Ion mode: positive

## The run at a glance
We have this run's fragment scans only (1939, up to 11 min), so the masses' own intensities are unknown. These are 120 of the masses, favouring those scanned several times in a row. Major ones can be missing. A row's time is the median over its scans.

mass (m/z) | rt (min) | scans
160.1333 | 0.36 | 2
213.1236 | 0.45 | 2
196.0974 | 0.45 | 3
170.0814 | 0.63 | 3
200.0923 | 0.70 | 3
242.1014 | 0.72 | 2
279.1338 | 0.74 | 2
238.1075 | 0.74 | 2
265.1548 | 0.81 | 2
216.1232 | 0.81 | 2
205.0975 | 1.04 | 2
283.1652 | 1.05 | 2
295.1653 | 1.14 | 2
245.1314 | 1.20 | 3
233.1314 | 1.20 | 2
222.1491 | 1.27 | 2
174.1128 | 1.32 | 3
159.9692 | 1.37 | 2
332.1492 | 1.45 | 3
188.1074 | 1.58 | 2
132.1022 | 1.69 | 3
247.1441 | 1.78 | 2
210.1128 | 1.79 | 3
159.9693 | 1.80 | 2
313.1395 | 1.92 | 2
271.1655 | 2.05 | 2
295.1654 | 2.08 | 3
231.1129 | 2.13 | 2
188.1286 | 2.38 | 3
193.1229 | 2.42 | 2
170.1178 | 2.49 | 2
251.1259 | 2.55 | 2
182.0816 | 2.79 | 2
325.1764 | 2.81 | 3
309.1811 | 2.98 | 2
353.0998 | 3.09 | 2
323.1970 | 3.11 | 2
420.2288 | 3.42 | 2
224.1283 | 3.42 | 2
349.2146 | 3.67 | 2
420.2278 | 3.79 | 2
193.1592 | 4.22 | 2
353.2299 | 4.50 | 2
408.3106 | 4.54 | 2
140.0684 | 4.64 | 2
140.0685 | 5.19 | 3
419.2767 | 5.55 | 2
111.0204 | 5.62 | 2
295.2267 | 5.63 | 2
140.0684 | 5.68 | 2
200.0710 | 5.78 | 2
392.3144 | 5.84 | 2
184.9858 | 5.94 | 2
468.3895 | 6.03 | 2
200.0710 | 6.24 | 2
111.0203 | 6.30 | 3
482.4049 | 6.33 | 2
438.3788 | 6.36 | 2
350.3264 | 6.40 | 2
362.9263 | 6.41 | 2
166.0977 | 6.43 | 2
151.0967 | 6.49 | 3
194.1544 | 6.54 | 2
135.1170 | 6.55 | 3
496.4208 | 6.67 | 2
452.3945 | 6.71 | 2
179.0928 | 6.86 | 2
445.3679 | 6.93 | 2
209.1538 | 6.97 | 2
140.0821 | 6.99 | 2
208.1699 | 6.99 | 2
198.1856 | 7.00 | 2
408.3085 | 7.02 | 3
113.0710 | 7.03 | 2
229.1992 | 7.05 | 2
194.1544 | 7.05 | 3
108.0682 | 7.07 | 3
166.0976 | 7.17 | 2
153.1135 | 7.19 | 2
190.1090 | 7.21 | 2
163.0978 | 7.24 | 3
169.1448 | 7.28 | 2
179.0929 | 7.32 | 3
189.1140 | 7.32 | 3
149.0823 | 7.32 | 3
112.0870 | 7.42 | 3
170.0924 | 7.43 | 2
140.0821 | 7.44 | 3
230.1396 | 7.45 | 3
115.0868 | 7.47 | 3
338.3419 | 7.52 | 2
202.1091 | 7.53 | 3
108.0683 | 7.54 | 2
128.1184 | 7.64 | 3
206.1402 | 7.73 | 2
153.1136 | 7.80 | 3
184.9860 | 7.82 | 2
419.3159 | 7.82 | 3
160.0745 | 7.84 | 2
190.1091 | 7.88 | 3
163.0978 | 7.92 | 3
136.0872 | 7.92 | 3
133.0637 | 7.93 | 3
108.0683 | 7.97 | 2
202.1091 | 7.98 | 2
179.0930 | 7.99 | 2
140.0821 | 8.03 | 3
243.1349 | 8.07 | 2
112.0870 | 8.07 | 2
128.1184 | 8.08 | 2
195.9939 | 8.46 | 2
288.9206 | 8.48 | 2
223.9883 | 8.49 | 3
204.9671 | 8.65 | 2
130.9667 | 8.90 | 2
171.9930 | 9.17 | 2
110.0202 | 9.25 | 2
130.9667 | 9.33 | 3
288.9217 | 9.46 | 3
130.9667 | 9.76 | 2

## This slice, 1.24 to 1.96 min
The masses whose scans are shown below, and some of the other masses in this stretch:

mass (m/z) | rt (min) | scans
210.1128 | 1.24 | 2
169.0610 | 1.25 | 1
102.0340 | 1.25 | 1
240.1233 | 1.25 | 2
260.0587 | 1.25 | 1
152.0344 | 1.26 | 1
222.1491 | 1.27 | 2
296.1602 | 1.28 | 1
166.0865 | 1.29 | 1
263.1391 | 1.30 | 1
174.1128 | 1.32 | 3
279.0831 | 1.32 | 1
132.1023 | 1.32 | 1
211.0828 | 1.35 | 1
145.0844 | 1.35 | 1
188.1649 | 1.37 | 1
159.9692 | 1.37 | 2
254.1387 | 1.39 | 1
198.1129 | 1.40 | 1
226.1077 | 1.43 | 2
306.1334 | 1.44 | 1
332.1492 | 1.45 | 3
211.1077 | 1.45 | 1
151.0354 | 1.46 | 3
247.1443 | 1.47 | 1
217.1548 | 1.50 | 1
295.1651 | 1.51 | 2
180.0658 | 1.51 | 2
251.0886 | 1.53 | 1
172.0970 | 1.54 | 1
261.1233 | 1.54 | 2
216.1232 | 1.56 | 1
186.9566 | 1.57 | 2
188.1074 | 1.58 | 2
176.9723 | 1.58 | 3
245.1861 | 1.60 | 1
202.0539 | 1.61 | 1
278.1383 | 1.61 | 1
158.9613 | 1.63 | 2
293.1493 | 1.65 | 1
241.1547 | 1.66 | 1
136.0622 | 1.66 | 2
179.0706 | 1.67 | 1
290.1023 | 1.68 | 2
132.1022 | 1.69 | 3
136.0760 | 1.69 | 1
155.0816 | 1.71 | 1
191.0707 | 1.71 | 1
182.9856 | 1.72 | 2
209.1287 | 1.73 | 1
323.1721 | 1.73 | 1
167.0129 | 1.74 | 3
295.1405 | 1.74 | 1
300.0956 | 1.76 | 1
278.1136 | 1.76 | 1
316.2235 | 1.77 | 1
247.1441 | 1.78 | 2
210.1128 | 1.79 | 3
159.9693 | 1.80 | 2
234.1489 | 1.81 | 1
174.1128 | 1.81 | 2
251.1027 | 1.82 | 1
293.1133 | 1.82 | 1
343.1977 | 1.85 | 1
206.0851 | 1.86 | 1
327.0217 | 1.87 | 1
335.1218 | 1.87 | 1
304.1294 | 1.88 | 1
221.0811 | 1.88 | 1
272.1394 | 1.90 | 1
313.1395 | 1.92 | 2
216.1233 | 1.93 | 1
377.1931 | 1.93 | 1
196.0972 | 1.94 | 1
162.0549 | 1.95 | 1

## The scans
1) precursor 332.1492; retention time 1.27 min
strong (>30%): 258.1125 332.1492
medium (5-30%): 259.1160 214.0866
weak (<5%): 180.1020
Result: Ion C18H22NO5+, likely [M+H]+ of C18H21NO5; structure open. (p = 0.71)

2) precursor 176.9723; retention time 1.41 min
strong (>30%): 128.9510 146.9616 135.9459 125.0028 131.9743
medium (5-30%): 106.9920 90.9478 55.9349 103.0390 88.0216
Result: Reads as inorganic or metal-containing ion. (p = 0.80)

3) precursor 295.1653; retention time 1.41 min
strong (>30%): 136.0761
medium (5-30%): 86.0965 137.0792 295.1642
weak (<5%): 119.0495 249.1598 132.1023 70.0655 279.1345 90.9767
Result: Neutral formula C15H22N2O4 ([M+H]+); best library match H-Tyr-Leu-OH, SMILES CC(C)CC(NC(=O)C(N)Cc1ccc(O)cc1)C(=O)O. The isomer H-Tyr-Ile-OH (CCC(C)C(NC(=O)C(N)Cc1ccc(O)cc1)C(=O)O) fits about as well.

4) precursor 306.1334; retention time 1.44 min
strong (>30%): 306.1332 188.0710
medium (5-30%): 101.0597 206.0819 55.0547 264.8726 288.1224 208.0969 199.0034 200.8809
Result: Tentative composition C16H20NO5+. This scan alone may not settle the call. (p = 0.72)

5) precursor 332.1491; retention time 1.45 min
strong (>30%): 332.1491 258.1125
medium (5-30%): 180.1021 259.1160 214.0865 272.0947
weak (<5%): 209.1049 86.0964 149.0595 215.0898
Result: Tentative composition C18H22NO5+. (p = 0.78)

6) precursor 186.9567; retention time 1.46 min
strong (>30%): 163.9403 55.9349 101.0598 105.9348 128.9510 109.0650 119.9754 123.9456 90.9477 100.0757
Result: Reads as inorganic or metal-containing ion. (p = 0.80)

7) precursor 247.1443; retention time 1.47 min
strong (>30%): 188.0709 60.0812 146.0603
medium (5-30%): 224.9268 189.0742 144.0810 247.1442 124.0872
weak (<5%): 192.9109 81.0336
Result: Losses: C3H9N (trimethylamine) to 188.0709. Marker ions: 60.0812 protonated trimethylamine. C14H18N2O2, [M+H]+: Hypaphorine or an isomer (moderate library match). C[N+](C)(C)C(Cc1c[nH]c2ccccc12)C(=O)[O-]. (Carboxylic acids and derivatives)

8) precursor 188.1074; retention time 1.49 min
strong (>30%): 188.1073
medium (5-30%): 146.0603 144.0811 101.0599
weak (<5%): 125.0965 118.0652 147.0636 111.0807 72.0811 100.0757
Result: Tentative composition C12H14NO+. (p = 0.71)

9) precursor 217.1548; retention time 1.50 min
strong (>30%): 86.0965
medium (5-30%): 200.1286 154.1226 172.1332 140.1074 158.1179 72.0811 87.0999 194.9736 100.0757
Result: Peaks explained: 200.1286 C10H18NO3+, 86.0965 C5H12N+. Ion C10H21N2O3+, likely [M+H]+ of C10H20N2O3; structure open. (p = 0.92) Class: Carboxylic acids and derivatives.

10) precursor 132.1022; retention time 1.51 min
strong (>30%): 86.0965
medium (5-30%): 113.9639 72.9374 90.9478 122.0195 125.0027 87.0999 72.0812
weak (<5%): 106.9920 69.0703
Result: Fragment formulas: 86.0965 C5H12N+, 72.0812 C4H10N+. Composition C6H14NO2+; not identified further. (p = 1.00) Class: Carboxylic acids and derivatives. Possibly formed in the source.

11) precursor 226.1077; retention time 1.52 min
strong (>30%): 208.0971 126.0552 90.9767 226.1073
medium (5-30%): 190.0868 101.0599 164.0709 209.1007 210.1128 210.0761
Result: Ion C11H16NO4+, likely [M+H]+ of C11H15NO4; structure open. (p = 0.95)

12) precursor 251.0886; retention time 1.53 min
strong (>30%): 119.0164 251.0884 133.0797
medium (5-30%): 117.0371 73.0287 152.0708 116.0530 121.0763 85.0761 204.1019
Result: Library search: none. Formula candidates: C9H19N2O2S2+ 0.22. By mass alone: 85.0761 C4H9N2+, 73.0287 C3H5O2+.

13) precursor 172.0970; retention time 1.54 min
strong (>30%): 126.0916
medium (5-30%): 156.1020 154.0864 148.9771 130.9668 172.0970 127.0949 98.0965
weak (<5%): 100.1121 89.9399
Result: Ion C8H14NO3+, likely [M+H]+ of C8H13NO3; structure open. (p = 0.92) Class: Carboxylic acids and derivatives.

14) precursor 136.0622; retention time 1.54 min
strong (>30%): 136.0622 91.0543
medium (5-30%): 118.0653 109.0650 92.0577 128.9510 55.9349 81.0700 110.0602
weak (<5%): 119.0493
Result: Tentative composition C5H6N5+.

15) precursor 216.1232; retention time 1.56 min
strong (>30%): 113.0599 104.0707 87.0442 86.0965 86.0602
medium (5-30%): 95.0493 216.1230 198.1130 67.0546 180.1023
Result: Composition C10H18NO4+; not identified further. (p = 1.00).
Candidates, with the chance of each: Fuscoatramide, CC(=CC(=O)NCCCC(=O)O)CCO as [M+H]+ (0.08); Hopantenic acid, CC(C)(CO)C(O)C(=O)NCCCC(=O)O as [M+H-H2O]+ (0.06); something else (0.86)

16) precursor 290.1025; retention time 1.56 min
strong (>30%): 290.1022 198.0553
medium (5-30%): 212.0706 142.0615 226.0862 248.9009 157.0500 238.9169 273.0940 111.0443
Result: Peaks explained: 212.0706 C13H10NO2+, 198.0553 C12H8NO2+. Tentative composition C15H16NO5+. (p = 0.74).
Candidates for C15H15NO5 [M+H]+, with the chance of each: dimethyl 2-[(8-hydroxyquinolin-2-yl)methyl]propanedioate, COC(=O)C(Cc1ccc2cccc(O)c2n1)C(=O)OC (0.20); something else (0.80)

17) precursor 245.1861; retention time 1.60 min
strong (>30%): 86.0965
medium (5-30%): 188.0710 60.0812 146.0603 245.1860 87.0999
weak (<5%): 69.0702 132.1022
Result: Ion C12H25N2O3+, likely [M+H]+ of C12H24N2O3; structure open. (p = 0.99) Class: Carboxylic acids and derivatives.

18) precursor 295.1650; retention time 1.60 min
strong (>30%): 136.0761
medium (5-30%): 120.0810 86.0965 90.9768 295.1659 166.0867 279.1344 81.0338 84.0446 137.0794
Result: Level 3: C15H22N2O4 | [M+H]+ | H-Tyr-Leu-OH or isomer | CC(C)CC(NC(=O)C(N)Cc1ccc(O)cc1)C(=O)O

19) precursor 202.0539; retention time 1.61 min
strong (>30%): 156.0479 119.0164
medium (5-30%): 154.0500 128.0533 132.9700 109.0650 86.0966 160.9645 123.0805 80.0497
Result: Ion C8H12NO3S+, likely [M+H]+ of C8H11NO3S; structure open. (p = 0.84)

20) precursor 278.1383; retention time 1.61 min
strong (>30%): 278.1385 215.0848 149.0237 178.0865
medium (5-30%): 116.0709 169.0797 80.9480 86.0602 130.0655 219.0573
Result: Tentative composition C15H20NO4+. This ion alone may not settle the call. (p = 0.81)

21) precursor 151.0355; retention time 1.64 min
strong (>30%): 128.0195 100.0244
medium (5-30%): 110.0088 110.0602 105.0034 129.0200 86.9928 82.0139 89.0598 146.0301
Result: Likely magnesium adduct ion: MgC5H7N2O2+. (p = 0.79)

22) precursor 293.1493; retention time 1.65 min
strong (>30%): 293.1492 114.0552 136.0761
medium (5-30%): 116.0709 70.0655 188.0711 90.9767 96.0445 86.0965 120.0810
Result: Tentative composition C15H21N2O4+. (p = 0.78)

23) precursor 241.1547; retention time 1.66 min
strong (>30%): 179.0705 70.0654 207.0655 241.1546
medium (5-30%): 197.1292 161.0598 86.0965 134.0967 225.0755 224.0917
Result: Assigned ions: 197.1292 C10H17N2O2+, 70.0654 C4H8N+. Tentative composition C12H21N2O3+. Some main peaks are unassigned, so the spectrum may be mixed.

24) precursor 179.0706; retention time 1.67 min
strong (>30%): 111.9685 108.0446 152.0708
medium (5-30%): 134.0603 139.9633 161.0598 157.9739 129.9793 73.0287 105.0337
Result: Tentative composition C10H11O3+. Some main peaks are unassigned, so the spectrum may be mixed.

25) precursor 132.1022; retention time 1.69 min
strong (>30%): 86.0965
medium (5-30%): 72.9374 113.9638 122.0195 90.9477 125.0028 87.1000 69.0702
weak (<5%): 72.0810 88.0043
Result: Ion C6H14NO2+, likely [M+H]+ of C6H13NO2; structure open. (p = 0.98). Class: Carboxylic acids and derivatives.
Candidates for C6H13NO2 [M+H]+, with the chance of each: Leucine, CC(C)CC(N)C(=O)O (0.14); Isoleucine, CCC(C)C(N)C(=O)O (0.12); Norleucine, CCCCC(N)C(=O)O (0.05); something else (0.69)

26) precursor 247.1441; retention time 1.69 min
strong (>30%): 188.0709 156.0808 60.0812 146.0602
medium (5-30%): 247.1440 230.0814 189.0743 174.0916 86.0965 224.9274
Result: Composition C14H19N2O2+; not identified further. (p = 1.00)

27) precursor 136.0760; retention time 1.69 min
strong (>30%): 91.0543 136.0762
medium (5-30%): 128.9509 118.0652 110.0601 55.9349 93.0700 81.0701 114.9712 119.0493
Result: Composition C8H10NO+; not identified further. (p = 1.00)

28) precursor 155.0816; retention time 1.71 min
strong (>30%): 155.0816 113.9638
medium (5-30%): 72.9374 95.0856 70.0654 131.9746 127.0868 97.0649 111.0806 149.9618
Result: Composition C7H11N2O2+; not identified further.

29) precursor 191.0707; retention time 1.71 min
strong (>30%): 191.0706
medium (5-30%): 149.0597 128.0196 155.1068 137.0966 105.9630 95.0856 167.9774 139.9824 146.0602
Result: Tentative composition C11H11O3+. This ion alone may not settle the call.

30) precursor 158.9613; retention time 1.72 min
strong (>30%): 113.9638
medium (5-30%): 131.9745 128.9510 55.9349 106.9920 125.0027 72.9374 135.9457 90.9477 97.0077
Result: Reads as salt cluster ion. (p = 0.80)

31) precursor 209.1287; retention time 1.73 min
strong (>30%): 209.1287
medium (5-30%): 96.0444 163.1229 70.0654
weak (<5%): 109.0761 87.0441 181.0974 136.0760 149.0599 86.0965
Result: Composition C11H17N2O2+; not identified further. (p = 0.96)

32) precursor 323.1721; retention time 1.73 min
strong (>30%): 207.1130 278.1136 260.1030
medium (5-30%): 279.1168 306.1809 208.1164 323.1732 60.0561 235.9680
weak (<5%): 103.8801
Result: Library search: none. Formula candidates: C15H23N4O4+ 0.10. Precursor loses C2H7N to 278.1136.

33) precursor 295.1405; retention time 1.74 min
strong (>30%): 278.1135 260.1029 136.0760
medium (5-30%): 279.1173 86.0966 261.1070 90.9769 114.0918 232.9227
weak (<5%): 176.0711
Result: Ion C13H19N4O4+, likely [M+NH4]+ of C13H15N3O4; structure open. This scan alone may not settle the call. (p = 0.75)

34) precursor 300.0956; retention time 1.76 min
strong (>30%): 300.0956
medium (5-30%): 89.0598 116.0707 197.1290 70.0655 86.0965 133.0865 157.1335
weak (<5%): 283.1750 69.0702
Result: Elutes with scan 33, and together they fit one molecule, C13H15N3O4, as [M+NH4]+ there and [M+Na]+ here. That would make the ion C13H15N3NaO4+.

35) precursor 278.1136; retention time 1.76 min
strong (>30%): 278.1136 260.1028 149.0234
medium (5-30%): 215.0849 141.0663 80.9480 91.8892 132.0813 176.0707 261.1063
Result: Comes out with scan 33, and together they fit one molecule, C13H15N3O4, as [M+NH4]+ there and [M+H]+ here. So this ion is probably C13H16N3O4+.
Candidates for C13H15N3O4 [M+H]+, with the chance of each: CC(C)CCc1cc(C(=O)O)nc2nc(O)[nH]c(=O)c12 (0.18); Cn1c(CCCCC(=O)O)nc2cc([N+](=O)[O-])ccc21 (in silico) (0.03); CN1C(=O)C(=O)NCC1CNc1ccc(C(=O)O)cc1 (0.03); something else (0.76)

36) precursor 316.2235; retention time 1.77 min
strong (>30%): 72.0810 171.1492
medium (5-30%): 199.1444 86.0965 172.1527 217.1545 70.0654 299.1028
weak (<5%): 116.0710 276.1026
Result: Fragments: 171.1492 C9H19N2O+, 72.0810 C4H10N+. [M+H]+ of C15H29N3O4; probably CC(C)C(N)C(=O)NC(C(=O)NC(C(=O)O)C(C)C)C(C)C or a near isomer. (p = 0.71) Class: Polypeptides.

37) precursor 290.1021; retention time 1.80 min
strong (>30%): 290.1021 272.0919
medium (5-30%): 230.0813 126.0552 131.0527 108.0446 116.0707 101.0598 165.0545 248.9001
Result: Fragment formulas: 272.0919 C15H14NO4+, 230.0813 C13H12NO3+. Tentative composition C15H16NO5+. Possibly formed in the source. (p = 0.79)

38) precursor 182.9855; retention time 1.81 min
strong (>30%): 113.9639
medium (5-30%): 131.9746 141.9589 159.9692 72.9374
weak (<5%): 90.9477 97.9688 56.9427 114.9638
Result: Reads as inorganic or metal-containing ion. (p = 0.80)

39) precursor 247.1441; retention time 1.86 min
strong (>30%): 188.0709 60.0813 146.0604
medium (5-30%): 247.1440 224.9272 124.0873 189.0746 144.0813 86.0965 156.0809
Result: Losses: C3H9N (trimethylamine) to 188.0709. Marker ions: 60.0813 protonated trimethylamine. C14H18N2O2, [M+H]+: Hypaphorine or an isomer (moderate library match). C[N+](C)(C)C(Cc1c[nH]c2ccccc12)C(=O)[O-]. Compound class: Carboxylic acids and derivatives.

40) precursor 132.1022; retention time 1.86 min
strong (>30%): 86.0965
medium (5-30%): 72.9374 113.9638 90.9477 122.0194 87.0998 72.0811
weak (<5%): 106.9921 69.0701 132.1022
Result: Fragment formulas: 86.0965 C5H12N+, 72.0811 C4H10N+, 69.0701 C5H9+. Ion C6H14NO2+, likely [M+H]+ of C6H13NO2; structure open. (p = 0.99). Class: Carboxylic acids and derivatives.
Candidates for C6H13NO2 [M+H]+, with the chance of each: Leucine, CC(C)CC(N)C(=O)O (0.29); Isoleucine, CCC(C)C(N)C(=O)O (0.12); Norleucine, CCCCC(N)C(=O)O (0.05); something else (0.54)

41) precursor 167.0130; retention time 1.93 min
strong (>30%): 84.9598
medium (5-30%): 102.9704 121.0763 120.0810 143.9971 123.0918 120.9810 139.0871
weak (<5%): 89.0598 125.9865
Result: Reads as inorganic or metal-containing ion. (p = 0.80)

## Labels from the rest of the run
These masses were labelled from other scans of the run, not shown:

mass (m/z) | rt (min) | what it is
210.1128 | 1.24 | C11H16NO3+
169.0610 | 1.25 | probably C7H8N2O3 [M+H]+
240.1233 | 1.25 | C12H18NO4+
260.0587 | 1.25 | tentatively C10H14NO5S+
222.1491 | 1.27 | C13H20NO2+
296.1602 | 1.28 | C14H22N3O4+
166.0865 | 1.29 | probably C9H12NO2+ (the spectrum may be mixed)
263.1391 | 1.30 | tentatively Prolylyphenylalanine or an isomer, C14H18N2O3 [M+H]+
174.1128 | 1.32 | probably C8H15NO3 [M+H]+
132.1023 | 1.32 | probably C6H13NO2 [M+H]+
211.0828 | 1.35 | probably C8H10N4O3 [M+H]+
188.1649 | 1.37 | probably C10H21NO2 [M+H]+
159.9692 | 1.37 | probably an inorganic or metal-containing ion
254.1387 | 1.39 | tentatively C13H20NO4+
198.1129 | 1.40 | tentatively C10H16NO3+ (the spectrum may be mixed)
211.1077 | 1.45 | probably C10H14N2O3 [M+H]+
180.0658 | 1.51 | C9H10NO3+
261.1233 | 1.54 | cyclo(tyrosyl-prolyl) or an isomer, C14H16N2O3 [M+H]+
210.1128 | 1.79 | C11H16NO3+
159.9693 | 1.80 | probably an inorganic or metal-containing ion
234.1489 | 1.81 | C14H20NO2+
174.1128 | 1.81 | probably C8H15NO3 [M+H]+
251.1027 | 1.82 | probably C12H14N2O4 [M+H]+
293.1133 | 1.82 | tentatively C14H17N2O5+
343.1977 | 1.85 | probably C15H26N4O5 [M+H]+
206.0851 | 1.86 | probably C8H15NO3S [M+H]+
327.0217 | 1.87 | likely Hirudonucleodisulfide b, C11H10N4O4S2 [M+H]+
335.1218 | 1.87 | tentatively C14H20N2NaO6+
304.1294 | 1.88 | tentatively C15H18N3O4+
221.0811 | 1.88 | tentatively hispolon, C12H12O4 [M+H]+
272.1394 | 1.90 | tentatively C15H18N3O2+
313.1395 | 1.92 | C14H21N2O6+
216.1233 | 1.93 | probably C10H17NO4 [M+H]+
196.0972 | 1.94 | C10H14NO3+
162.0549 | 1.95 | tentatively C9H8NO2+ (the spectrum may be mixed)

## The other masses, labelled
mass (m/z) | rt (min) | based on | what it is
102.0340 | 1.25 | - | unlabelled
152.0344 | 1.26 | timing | probably [M+H-NH3]+ of the molecule that gives 169.0610 (C7H8N2O3)
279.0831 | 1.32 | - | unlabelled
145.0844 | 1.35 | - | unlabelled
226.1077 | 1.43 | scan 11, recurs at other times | probably C11H15NO4 [M+H]+ (perhaps background, or a peak's tail)
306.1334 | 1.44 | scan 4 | tentatively C16H20NO5+
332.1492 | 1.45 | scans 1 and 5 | probably C18H21NO5 [M+H]+
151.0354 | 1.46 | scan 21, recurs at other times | probably a magnesium adduct ion (perhaps background, or a peak's tail)
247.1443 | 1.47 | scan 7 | tentatively Hypaphorine or an isomer, C14H18N2O2 [M+H]+
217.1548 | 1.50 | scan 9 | probably C10H20N2O3 [M+H]+
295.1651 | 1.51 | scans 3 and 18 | putatively H-Tyr-Leu-OH or an isomer, C15H22N2O4 [M+H]+
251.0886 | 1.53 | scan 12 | unlabelled
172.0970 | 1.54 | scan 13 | probably C8H13NO3 [M+H]+
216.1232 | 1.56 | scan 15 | C10H18NO4+
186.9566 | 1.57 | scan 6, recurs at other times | probably an inorganic or metal-containing ion (perhaps background, or a peak's tail)
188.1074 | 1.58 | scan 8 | tentatively C12H14NO+
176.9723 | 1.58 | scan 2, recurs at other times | probably an inorganic or metal-containing ion (perhaps background, or a peak's tail)
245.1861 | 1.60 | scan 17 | probably C12H24N2O3 [M+H]+
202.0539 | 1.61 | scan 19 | probably C8H11NO3S [M+H]+
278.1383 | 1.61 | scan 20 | tentatively C15H20NO4+
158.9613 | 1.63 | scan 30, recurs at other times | probably a salt cluster ion (perhaps background, or a peak's tail)
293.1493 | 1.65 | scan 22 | tentatively C15H21N2O4+
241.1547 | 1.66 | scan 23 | tentatively C12H21N2O3+ (the spectrum may be mixed)
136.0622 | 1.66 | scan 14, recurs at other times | tentatively C5H6N5+ (perhaps background, or a peak's tail)
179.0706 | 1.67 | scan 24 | tentatively C10H11O3+ (the spectrum may be mixed)
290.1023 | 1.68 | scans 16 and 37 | tentatively C15H16NO5+
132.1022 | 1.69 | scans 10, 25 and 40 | probably C6H13NO2 [M+H]+
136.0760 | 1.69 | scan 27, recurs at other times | C8H10NO+ (perhaps background, or a peak's tail)
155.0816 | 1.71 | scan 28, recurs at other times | probably C7H11N2O2+ (perhaps background, or a peak's tail)
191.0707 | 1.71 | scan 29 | tentatively C11H11O3+
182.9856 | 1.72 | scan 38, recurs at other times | probably an inorganic or metal-containing ion (perhaps background, or a peak's tail)
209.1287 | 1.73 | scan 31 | C11H17N2O2+
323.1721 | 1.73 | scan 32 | unlabelled
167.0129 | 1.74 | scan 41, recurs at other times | probably an inorganic or metal-containing ion (perhaps background, or a peak's tail)
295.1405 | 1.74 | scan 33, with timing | probably [M+NH4]+ of the molecule that gives 278.1136 (C13H15N3O4)
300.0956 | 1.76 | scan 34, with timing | probably [M+Na]+ of the molecule that gives 278.1136 (C13H15N3O4)
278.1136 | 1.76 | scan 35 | probably C13H15N3O4 [M+H]+
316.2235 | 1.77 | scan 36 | likely CC(C)C(N)C(=O)NC(C(=O)NC(C(=O)O)C(C)C)C(C)C or an isomer, C15H29N3O4 [M+H]+
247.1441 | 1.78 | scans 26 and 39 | tentatively Hypaphorine or an isomer, C14H18N2O2 [M+H]+
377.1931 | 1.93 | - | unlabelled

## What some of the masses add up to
- At 1.25 min, 2 masses probably come from one molecule, C7H8N2O3: 169.0610 [M+H]+ and 152.0344 [M+H-NH3]+.
- At 1.76 min, 3 masses probably come from one molecule, C13H15N3O4: 278.1136 [M+H]+, 300.0956 [M+Na]+ and 295.1405 [M+NH4]+.